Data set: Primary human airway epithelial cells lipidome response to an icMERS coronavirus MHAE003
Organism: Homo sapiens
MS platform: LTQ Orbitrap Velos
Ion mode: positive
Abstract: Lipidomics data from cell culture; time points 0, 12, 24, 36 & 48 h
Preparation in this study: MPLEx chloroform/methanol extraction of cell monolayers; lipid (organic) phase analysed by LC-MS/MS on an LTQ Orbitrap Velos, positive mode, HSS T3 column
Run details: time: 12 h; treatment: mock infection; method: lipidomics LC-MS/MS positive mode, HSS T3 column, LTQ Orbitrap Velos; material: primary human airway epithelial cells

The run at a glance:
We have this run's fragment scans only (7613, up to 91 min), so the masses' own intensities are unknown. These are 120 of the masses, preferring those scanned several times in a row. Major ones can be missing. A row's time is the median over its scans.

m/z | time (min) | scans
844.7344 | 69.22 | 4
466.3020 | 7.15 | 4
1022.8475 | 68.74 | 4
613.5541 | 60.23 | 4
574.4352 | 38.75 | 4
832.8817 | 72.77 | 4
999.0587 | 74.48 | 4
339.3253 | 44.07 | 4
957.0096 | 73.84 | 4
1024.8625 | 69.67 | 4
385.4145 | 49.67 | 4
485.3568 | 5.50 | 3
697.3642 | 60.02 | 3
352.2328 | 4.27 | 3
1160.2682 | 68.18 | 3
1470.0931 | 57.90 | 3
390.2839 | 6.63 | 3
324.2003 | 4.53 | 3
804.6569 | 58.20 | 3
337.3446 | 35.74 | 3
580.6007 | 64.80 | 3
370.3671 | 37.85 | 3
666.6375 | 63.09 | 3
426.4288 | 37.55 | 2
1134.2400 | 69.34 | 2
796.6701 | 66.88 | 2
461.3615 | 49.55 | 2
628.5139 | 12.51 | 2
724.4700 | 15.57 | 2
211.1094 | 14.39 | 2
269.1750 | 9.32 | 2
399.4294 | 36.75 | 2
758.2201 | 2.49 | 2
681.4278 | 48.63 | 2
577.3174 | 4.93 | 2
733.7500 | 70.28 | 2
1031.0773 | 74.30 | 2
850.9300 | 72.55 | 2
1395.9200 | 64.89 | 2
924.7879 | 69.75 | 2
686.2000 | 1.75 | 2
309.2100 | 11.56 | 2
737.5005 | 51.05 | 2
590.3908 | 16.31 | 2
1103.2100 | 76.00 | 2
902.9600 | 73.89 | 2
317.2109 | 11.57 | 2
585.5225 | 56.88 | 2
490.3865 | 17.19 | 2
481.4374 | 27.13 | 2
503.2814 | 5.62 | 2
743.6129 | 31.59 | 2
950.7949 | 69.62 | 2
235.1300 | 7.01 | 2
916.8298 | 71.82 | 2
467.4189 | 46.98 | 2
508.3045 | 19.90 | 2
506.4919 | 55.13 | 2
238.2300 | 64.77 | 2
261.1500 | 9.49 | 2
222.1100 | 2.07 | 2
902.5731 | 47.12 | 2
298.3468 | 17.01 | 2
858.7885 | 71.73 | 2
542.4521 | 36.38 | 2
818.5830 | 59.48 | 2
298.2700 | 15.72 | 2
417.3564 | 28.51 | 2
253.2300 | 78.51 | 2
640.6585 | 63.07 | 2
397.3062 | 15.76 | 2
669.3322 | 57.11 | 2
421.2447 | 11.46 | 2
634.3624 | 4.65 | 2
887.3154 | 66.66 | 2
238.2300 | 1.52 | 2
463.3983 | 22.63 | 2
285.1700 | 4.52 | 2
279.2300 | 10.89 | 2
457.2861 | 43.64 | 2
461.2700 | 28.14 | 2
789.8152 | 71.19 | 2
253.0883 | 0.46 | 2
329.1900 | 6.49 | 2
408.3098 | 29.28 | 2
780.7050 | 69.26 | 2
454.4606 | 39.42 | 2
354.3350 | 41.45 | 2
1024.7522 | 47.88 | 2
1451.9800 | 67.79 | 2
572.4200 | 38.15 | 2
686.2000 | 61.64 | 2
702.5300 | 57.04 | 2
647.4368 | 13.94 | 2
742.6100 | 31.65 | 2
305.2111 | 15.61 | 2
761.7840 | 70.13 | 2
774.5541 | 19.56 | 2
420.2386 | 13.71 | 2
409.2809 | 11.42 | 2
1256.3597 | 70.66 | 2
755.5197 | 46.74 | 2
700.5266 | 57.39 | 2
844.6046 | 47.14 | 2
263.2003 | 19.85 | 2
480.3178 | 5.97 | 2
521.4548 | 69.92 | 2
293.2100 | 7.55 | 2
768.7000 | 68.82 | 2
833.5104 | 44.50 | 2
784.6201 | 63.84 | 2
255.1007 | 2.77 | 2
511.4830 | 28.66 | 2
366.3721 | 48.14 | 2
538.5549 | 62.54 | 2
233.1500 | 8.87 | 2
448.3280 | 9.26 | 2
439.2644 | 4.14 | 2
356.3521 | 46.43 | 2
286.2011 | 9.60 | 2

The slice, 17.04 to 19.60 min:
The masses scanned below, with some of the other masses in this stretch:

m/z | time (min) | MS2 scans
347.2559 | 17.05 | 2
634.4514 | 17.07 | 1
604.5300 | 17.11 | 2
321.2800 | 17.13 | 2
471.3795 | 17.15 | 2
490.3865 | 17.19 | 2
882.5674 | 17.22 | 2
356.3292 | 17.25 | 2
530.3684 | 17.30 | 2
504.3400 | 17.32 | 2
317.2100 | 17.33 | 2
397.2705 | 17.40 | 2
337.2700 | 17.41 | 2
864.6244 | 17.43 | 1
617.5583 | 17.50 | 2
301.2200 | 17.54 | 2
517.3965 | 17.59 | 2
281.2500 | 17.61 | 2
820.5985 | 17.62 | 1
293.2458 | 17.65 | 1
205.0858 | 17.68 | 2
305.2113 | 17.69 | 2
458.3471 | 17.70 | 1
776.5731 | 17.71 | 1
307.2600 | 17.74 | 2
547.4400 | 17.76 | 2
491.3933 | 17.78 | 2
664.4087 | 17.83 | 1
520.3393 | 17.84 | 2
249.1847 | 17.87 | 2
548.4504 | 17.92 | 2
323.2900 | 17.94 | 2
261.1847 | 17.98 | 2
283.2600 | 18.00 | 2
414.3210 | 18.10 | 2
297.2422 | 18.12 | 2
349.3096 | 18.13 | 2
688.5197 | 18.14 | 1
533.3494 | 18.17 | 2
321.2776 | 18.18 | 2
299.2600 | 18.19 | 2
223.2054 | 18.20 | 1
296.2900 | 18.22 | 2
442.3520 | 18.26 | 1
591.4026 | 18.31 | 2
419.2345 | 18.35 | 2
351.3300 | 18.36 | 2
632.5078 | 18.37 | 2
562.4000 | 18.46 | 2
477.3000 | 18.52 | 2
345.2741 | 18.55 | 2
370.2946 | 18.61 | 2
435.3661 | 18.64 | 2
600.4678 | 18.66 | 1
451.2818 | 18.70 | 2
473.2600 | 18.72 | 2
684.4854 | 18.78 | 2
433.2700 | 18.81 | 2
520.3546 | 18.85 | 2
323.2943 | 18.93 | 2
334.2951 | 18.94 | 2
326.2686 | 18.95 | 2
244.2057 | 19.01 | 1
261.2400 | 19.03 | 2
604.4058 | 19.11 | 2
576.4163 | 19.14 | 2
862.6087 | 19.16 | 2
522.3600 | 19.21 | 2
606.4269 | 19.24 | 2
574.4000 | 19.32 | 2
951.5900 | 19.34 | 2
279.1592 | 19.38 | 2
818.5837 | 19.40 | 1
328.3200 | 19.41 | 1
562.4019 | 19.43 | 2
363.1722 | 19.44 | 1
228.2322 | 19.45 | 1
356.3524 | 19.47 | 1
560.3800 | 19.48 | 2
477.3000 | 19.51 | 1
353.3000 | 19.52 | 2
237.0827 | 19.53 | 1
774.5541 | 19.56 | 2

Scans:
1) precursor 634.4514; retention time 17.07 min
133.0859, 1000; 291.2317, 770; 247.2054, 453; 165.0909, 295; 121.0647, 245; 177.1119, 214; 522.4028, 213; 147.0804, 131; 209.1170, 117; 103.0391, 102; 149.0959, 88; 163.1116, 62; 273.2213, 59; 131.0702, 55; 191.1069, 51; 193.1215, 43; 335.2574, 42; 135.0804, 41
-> Composition C33H64NO10+; not identified further. Likely class: Phenol ethers.
Annotated peaks: 522.4028 C27H56NO8+ | 335.2574 C21H35O3+ | 291.2317 C19H31O2+ | 273.2213 C19H29O+ | 247.2054 C17H27O+ | 209.1170 C12H17O3+ | 193.1215 C12H17O2+ | 191.1069 C12H15O2+ | 177.1119 C8H17O4+ | 165.0909 C10H13O2+ | 163.1116 C11H15O+ | 149.0959 C10H13O+ | 147.0804 C10H11O+ | 135.0804 C9H11O+ | 133.0859 C6H13O3+ | 131.0702 C6H11O3+ | 121.0647 C8H9O+ | 103.0391 C4H7O3+

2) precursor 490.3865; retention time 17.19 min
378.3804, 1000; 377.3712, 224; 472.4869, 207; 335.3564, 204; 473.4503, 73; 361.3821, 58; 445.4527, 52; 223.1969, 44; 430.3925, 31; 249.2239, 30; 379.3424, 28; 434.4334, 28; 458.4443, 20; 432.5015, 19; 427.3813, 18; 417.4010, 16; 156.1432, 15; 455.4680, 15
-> Ion formula probably C30H52NO4+.

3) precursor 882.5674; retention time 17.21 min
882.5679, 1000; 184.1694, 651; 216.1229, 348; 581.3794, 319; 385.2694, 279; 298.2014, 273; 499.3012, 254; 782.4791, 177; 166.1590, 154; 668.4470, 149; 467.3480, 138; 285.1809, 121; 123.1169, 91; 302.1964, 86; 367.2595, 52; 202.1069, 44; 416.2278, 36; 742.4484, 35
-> Small ions: 166.1590 C11H20N+, 123.1169 C9H15+. Formula: undetermined. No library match.

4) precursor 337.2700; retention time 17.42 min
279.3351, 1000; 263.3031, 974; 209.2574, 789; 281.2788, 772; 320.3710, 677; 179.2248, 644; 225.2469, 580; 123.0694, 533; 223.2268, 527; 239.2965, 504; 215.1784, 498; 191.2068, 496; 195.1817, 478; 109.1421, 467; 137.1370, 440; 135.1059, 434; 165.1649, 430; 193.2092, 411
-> Ion formula probably C21H37O3+. A better scan would help confirm this. Much of the strong signal is not assigned to this ion.

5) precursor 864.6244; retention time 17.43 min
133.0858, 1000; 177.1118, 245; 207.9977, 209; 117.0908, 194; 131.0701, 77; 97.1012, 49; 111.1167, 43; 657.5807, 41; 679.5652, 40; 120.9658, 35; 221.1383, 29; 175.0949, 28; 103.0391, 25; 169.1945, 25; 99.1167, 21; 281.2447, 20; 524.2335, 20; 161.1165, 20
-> Ion C42H90NO16+, likely [M+NH4]+ of C42H86O16; structure open.
Annotated peaks: 177.1118 C8H17O4+ | 133.0858 C6H13O3+ | 131.0701 C6H11O3+ | 117.0908 C6H13O2+ | 111.1167 C8H15+ | 97.1012 C7H13+
Possible structures for C42H86O16 [M+NH4]+ (probability): CCCCCCCCCCCCOCCOCCOCCOCCOCCOCCOCCOCCOCCOCCOCCOCCOCCOCCOCCO (0.45) | other (0.55)

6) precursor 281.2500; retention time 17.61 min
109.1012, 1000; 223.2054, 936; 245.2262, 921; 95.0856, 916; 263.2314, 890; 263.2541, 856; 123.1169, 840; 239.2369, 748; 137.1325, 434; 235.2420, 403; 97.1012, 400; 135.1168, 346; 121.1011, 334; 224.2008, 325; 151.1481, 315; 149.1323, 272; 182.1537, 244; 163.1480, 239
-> Formula: undetermined. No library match.

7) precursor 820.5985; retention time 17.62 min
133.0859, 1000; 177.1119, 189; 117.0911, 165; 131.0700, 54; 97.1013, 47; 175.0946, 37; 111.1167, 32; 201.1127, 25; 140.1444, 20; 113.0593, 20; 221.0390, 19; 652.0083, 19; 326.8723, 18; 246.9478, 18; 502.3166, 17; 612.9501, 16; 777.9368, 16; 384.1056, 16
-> Ion C40H86NO15+, likely [M+NH4]+ of C40H82O15; structure open. Likely class: Organooxygen compounds.
Annotated peaks: 177.1119 C8H17O4+ | 133.0859 C6H13O3+ | 131.0700 C6H11O3+ | 117.0911 C6H13O2+ | 97.1013 C7H13+
Possible structures for C40H82O15 [M+NH4]+ (probability): CCCCCCCCCCCCOCCOCCOCCOCCOCCOCCOCCOCCOCCOCCOCCOCCOCCOCCO (0.45) | other (0.55)

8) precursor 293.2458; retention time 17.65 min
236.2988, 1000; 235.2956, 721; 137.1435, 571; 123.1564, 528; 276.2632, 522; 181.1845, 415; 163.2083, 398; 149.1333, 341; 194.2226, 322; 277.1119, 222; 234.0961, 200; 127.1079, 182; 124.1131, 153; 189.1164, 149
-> Formula: undetermined. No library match.

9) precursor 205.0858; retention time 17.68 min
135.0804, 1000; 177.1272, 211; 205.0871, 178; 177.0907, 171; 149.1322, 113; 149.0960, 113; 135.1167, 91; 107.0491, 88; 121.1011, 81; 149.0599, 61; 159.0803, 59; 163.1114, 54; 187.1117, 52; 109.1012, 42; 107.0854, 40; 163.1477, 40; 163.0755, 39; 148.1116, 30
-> Ion formula probably C12H13O3+.
Annotated peaks: 205.0871 precursor | 177.0907 C11H13O2+ (loss of CO) | 159.0803 C11H11O+ (loss of CH2O2) | 149.0960 C10H13O+ (loss of C2O2) | 149.0599 C9H9O2+ (loss of C3H4O) | 135.0804 C9H11O+ (loss of C3H2O2) | 121.1011 C9H13+ (loss of C3O3) | 107.0491 C7H7O+ (loss of C5H6O2)
Possible structures for C12H14O4 [M+H-H2O]+ (probability): 4-(4-ethoxyphenyl)-4-oxobutanoic acid, CCOc1ccc(C(=O)CCC(=O)O)cc1 (0.17) | other (0.83)

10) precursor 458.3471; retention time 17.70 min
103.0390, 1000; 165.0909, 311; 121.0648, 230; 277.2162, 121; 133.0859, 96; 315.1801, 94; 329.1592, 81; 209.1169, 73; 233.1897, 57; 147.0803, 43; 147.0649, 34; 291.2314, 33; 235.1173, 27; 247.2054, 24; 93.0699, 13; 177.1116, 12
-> [M+NH4]+ of C25H44O6; a weak lead is CCCCCCC(C)(C)c1ccc(OCCOCCOCCOCCOCCO)cc1 or something close to it.
Annotated peaks: 315.1801 C16H27O6+ | 233.1897 C16H25O+ | 209.1169 C12H17O3+ | 165.0909 C10H13O2+ | 147.0803 C10H11O+ | 121.0648 C8H9O+ | 103.0390 C4H7O3+
Possible structures for C25H44O6 [M+NH4]+ (probability): CCCCCCC(C)(C)c1ccc(OCCOCCOCCOCCOCCO)cc1 (0.39) | CCCCCCCCCc1ccc(OCCOCCOCCOCCOCCO)cc1 (0.16) | other (0.45)

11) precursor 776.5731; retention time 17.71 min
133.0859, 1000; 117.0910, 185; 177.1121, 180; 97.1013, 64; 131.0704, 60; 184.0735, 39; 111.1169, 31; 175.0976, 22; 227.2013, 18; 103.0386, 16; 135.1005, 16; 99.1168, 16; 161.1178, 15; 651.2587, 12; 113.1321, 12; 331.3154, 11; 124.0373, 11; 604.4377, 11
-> [M+NH4]+ of C38H78O14; a weak lead is CCCCCCCCCCCCOCCOCCOCCOCCOCCOCCOCCOCCOCCOCCOCCOCCOCCO or something close to it. Likely class: Organooxygen compounds.
Annotated peaks: 177.1121 C8H17O4+ | 133.0859 C6H13O3+ | 131.0704 C6H11O3+ | 117.0910 C6H13O2+ | 97.1013 C7H13+

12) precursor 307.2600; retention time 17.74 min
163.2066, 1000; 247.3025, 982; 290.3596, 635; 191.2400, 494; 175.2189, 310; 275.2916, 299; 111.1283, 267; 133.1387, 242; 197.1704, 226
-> Composition C20H35O2+; not identified further. A better scan would help confirm this. Much of the strong signal is not assigned to this ion.

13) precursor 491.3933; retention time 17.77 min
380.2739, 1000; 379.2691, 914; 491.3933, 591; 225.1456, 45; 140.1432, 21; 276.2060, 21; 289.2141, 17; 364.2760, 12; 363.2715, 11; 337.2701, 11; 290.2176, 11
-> Formula candidates: C27H55O7+, score 0.49. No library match.

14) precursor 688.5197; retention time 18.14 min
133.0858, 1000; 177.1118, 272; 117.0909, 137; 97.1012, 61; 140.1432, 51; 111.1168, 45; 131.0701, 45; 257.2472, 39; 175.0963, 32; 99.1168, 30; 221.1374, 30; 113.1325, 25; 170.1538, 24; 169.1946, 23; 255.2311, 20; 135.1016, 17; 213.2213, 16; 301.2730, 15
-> Composition C34H74NO12+; not identified further.
Annotated peaks: 177.1118 C8H17O4+ | 133.0858 C6H13O3+ | 131.0701 C6H11O3+ | 117.0909 C6H13O2+ | 111.1168 C8H15+ | 97.1012 C7H13+

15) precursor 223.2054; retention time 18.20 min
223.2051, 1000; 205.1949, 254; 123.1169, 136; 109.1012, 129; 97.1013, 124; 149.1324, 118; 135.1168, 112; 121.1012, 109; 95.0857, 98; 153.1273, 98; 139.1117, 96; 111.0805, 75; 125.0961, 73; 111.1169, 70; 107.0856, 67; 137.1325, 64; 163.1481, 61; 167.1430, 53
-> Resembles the [M+H-H2O]+ spectrum of FA 14:1 (m/z 209.1900); the precursor differs by +CH2. That gives C15H27O+. Suggests one more CH2 (methylated form or homolog). Treat the relationship as a lead only.
Annotated peaks: 223.2051 precursor | 205.1949 C15H25+ (loss of H2O) | 167.1430 C11H19O+ (loss of C4H8) | 163.1481 C12H19+ (loss of C3H8O) | 153.1273 C10H17O+ (loss of C5H10) | 149.1324 C11H17+ (loss of C4H10O) | 139.1117 C9H15O+ (loss of C6H12) | 137.1325 C10H17+ (loss of C5H10O) | 135.1168 C10H15+ (loss of C5H12O) | 125.0961 C8H13O+ (loss of C7H14) | 123.1169 C9H15+ | 121.1012 C9H13+ | 111.1169 C8H15+ | 111.0805 C7H11O+ | 109.1012 C8H13+ | 107.0856 C8H11+ | 97.1013 C7H13+ | 95.0857 C7H11+

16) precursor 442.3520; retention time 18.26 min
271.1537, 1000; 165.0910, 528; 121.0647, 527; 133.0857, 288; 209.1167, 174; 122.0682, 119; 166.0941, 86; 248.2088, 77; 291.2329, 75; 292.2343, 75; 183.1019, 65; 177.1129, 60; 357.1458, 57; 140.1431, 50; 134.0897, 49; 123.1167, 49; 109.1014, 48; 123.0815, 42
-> Ion C25H48NO5+, likely [M+NH4]+ of C25H44O5; structure open.
Annotated peaks: 271.1537 C14H23O5+ | 209.1167 C12H17O3+ | 183.1019 C10H15O3+ | 165.0910 C10H13O2+ | 123.1167 C9H15+ | 123.0815 C8H11O+ | 121.0647 C8H9O+ | 109.1014 C8H13+

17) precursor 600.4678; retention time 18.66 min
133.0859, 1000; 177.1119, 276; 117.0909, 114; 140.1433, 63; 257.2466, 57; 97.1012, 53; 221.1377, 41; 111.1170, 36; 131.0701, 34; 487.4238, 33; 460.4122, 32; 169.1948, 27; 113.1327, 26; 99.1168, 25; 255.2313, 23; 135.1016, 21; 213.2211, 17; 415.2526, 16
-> Composition C30H66NO10+; not identified further. Likely class: Organooxygen compounds.
Annotated peaks: 257.2466 C16H33O2+ | 221.1377 C10H21O5+ | 177.1119 C8H17O4+ | 133.0859 C6H13O3+ | 117.0909 C6H13O2+ | 97.1012 C7H13+

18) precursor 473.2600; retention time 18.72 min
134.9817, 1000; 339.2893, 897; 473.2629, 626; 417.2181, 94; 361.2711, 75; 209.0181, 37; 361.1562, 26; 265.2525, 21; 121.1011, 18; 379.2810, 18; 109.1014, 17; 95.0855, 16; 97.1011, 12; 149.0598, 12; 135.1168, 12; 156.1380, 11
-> [M+Na]+ of C22H43O7P; a weak lead is CCCCCCCCC=CCCCCCCCC(=O)OCC(O)COP(=O)(O)OC or something close to it.
Annotated peaks: 473.2629 precursor | 361.2711 C21H38NaO3+ | 134.9817 CH5NaO4P+

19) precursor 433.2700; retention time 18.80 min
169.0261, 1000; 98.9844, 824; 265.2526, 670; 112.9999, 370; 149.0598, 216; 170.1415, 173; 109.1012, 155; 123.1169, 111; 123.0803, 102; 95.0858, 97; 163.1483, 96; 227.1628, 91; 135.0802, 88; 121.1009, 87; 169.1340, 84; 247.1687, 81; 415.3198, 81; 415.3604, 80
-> Small ions: 163.1483 C12H19+, 123.1169 C9H15+, 121.1009 C9H13+, 109.1012 C8H13+, 95.0858 C7H11+. Formula: undetermined. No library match.

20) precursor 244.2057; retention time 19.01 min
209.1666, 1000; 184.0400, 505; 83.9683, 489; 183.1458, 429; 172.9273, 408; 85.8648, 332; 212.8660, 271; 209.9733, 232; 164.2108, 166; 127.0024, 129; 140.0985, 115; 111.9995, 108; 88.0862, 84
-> Formula: undetermined. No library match.

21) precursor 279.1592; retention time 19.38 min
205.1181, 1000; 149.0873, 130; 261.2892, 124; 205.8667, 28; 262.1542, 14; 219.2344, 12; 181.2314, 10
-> Composition C16H23O4+; not identified further. A better scan would help confirm this. Much of the strong signal is not assigned to this ion.

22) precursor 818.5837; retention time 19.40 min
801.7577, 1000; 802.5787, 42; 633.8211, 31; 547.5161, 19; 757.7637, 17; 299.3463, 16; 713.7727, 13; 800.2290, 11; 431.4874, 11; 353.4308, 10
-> Composition C40H84NO15+; not identified further. A better scan would help confirm this. Much of the strong signal is not assigned to this ion.

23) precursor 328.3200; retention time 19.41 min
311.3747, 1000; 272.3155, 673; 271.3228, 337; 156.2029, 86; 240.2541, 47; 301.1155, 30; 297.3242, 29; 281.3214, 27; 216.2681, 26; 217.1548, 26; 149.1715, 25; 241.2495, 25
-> Composition C20H42NO2+; not identified further. Much of the strong signal is not assigned to this ion.

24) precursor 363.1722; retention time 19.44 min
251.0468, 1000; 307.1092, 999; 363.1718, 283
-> Ion formula probably C20H28O4P+.
Annotated peaks: 363.1718 precursor | 307.1092 C16H20O4P+ (loss of C4H8) | 251.0468 C12H12O4P+
Possible structures for C20H27O4P [M+H]+ (probability): bis(4-tert-butylphenyl) hydrogen phosphate, CC(C)(C)c1ccc(OP(=O)(O)Oc2ccc(C(C)(C)C)cc2)cc1 (0.23) | bis(2-tert-butylphenyl) hydrogen phosphate, CC(C)(C)c1ccccc1OP(=O)(O)Oc1ccccc1C(C)(C)C (0.08) | other (0.69)

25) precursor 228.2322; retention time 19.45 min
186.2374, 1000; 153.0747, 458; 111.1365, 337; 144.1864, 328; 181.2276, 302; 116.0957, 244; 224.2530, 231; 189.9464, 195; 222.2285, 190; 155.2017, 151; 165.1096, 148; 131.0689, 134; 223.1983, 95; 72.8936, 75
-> Ion formula probably C14H30NO+. A better scan would help confirm this. Much of the strong signal is not assigned to this ion.

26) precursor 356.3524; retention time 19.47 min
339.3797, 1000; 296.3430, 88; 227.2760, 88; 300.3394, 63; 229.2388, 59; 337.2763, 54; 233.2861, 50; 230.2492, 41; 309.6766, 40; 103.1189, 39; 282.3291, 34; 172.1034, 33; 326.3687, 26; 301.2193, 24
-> Ion formula probably C22H46NO2+. Much of the strong signal is not assigned to this ion.

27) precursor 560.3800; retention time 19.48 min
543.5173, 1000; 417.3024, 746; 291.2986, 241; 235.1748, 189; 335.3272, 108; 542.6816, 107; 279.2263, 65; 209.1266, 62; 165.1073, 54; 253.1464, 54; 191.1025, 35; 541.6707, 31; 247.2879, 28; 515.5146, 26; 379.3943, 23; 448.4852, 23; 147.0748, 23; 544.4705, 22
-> Ion formula probably C29H54NO9+. A better scan would help confirm this. Much of the strong signal is not assigned to this ion.

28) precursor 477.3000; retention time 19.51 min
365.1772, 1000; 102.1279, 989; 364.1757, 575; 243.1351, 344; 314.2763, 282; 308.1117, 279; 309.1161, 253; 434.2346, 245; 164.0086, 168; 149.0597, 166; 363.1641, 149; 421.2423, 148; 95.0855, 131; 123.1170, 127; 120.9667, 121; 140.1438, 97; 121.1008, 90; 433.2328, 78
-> Small ions: 140.1438 C9H18N+, 123.1170 C9H15+, 121.1008 C9H13+, 102.1279 C6H16N+, 95.0855 C7H11+. Formula: undetermined. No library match.

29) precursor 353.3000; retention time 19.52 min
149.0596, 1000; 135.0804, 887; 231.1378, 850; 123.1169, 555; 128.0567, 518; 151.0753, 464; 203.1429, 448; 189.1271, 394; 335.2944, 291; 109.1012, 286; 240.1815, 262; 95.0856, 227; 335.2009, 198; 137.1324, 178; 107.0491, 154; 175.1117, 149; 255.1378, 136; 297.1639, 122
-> Small ions: 137.1324 C10H17+, 123.1169 C9H15+, 109.1012 C8H13+, 95.0856 C7H11+. Formula: undetermined. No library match.

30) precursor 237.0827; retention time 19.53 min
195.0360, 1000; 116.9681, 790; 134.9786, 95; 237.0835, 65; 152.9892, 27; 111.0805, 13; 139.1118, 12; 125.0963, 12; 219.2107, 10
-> Likely inorganic or metal-containing ion.

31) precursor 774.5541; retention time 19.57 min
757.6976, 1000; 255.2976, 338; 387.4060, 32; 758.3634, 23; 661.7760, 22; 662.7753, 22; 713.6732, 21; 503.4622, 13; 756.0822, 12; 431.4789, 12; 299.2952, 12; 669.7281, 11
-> Composition C38H80NO14+; not identified further. A better scan would help confirm this. Much of the strong signal is not assigned to this ion.

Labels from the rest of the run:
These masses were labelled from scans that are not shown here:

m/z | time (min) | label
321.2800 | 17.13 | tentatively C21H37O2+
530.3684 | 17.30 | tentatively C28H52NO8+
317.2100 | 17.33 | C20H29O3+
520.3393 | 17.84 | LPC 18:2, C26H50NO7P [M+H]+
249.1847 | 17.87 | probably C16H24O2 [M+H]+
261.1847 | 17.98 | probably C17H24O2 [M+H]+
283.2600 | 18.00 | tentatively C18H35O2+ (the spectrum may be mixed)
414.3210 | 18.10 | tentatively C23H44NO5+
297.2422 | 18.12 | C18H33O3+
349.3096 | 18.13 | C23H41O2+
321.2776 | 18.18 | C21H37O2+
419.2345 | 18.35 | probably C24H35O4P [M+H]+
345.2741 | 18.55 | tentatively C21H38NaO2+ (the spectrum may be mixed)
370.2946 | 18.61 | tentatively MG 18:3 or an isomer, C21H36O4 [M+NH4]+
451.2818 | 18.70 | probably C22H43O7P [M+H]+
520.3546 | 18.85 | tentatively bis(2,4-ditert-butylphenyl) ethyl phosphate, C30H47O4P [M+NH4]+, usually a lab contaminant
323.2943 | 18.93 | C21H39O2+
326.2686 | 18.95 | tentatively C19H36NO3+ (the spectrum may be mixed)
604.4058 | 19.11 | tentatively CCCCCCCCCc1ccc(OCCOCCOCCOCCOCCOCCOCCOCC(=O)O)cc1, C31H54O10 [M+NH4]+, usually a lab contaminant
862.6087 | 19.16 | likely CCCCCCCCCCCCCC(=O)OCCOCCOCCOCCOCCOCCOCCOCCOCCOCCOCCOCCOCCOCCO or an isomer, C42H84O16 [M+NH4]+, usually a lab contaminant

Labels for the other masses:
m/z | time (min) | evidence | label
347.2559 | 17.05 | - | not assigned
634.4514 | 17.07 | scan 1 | C33H64NO10+
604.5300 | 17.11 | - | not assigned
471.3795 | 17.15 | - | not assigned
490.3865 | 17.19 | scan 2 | tentatively C30H52NO4+
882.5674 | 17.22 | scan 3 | not assigned
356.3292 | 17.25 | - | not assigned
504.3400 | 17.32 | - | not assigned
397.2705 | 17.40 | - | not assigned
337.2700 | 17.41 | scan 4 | tentatively C21H37O3+ (the spectrum may be mixed)
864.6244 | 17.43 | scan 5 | probably C42H86O16 [M+NH4]+
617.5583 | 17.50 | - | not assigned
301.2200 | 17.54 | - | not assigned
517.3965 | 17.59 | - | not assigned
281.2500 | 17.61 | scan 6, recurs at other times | not assigned (perhaps background, or a peak's tail)
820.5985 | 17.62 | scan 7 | probably C40H82O15 [M+NH4]+
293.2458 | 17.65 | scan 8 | not assigned
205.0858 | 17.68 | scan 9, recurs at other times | tentatively C12H13O3+ (perhaps background, or a peak's tail)
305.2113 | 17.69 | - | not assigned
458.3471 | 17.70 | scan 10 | tentatively CCCCCCC(C)(C)c1ccc(OCCOCCOCCOCCOCCO)cc1 or an isomer, C25H44O6 [M+NH4]+, usually a lab contaminant
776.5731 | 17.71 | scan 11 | tentatively CCCCCCCCCCCCOCCOCCOCCOCCOCCOCCOCCOCCOCCOCCOCCOCCOCCO or an isomer, C38H78O14 [M+NH4]+, usually a lab contaminant
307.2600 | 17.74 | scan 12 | probably C20H35O2+ (the spectrum may be mixed)
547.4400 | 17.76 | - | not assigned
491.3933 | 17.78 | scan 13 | not assigned
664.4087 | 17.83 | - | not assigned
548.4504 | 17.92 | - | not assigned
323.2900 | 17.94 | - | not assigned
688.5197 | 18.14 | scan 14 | C34H74NO12+
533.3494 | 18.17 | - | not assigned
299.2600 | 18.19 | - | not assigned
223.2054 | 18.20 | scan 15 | C15H27O+
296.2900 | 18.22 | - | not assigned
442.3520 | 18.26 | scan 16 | probably C25H44O5 [M+NH4]+
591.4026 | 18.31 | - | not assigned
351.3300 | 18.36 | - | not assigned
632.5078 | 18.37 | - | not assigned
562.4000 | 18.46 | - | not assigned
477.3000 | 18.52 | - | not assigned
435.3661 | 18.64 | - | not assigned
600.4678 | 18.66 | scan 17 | C30H66NO10+
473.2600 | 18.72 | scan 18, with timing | probably [M+Na]+ of the molecule that gives 451.2818 (C22H43O7P)
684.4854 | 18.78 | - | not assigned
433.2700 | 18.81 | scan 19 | not assigned
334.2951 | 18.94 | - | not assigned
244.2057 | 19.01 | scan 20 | not assigned
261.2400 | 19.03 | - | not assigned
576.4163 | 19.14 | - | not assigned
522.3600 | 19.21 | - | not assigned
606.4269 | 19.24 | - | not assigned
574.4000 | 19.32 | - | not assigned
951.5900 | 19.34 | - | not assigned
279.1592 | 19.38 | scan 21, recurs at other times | probably C16H23O4+ (the spectrum may be mixed) (perhaps background, or a peak's tail)
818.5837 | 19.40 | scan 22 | probably C40H84NO15+ (the spectrum may be mixed)
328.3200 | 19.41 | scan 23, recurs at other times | probably C20H42NO2+ (the spectrum may be mixed) (perhaps background, or a peak's tail)
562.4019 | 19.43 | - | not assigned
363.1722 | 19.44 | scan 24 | tentatively C20H28O4P+
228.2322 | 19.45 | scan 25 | tentatively C14H30NO+ (the spectrum may be mixed)
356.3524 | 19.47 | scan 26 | tentatively C22H46NO2+ (the spectrum may be mixed)
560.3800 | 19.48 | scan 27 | tentatively C29H54NO9+ (the spectrum may be mixed)
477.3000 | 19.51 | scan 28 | not assigned
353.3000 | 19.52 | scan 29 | not assigned
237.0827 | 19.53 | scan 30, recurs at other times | probably an inorganic or metal-containing ion (perhaps background, or a peak's tail)
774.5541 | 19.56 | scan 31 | probably C38H80NO14+ (the spectrum may be mixed)

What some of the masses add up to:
- At 18.70 min, 2 masses probably come from one molecule, C22H43O7P: 451.2818 [M+H]+ and 473.2600 [M+Na]+.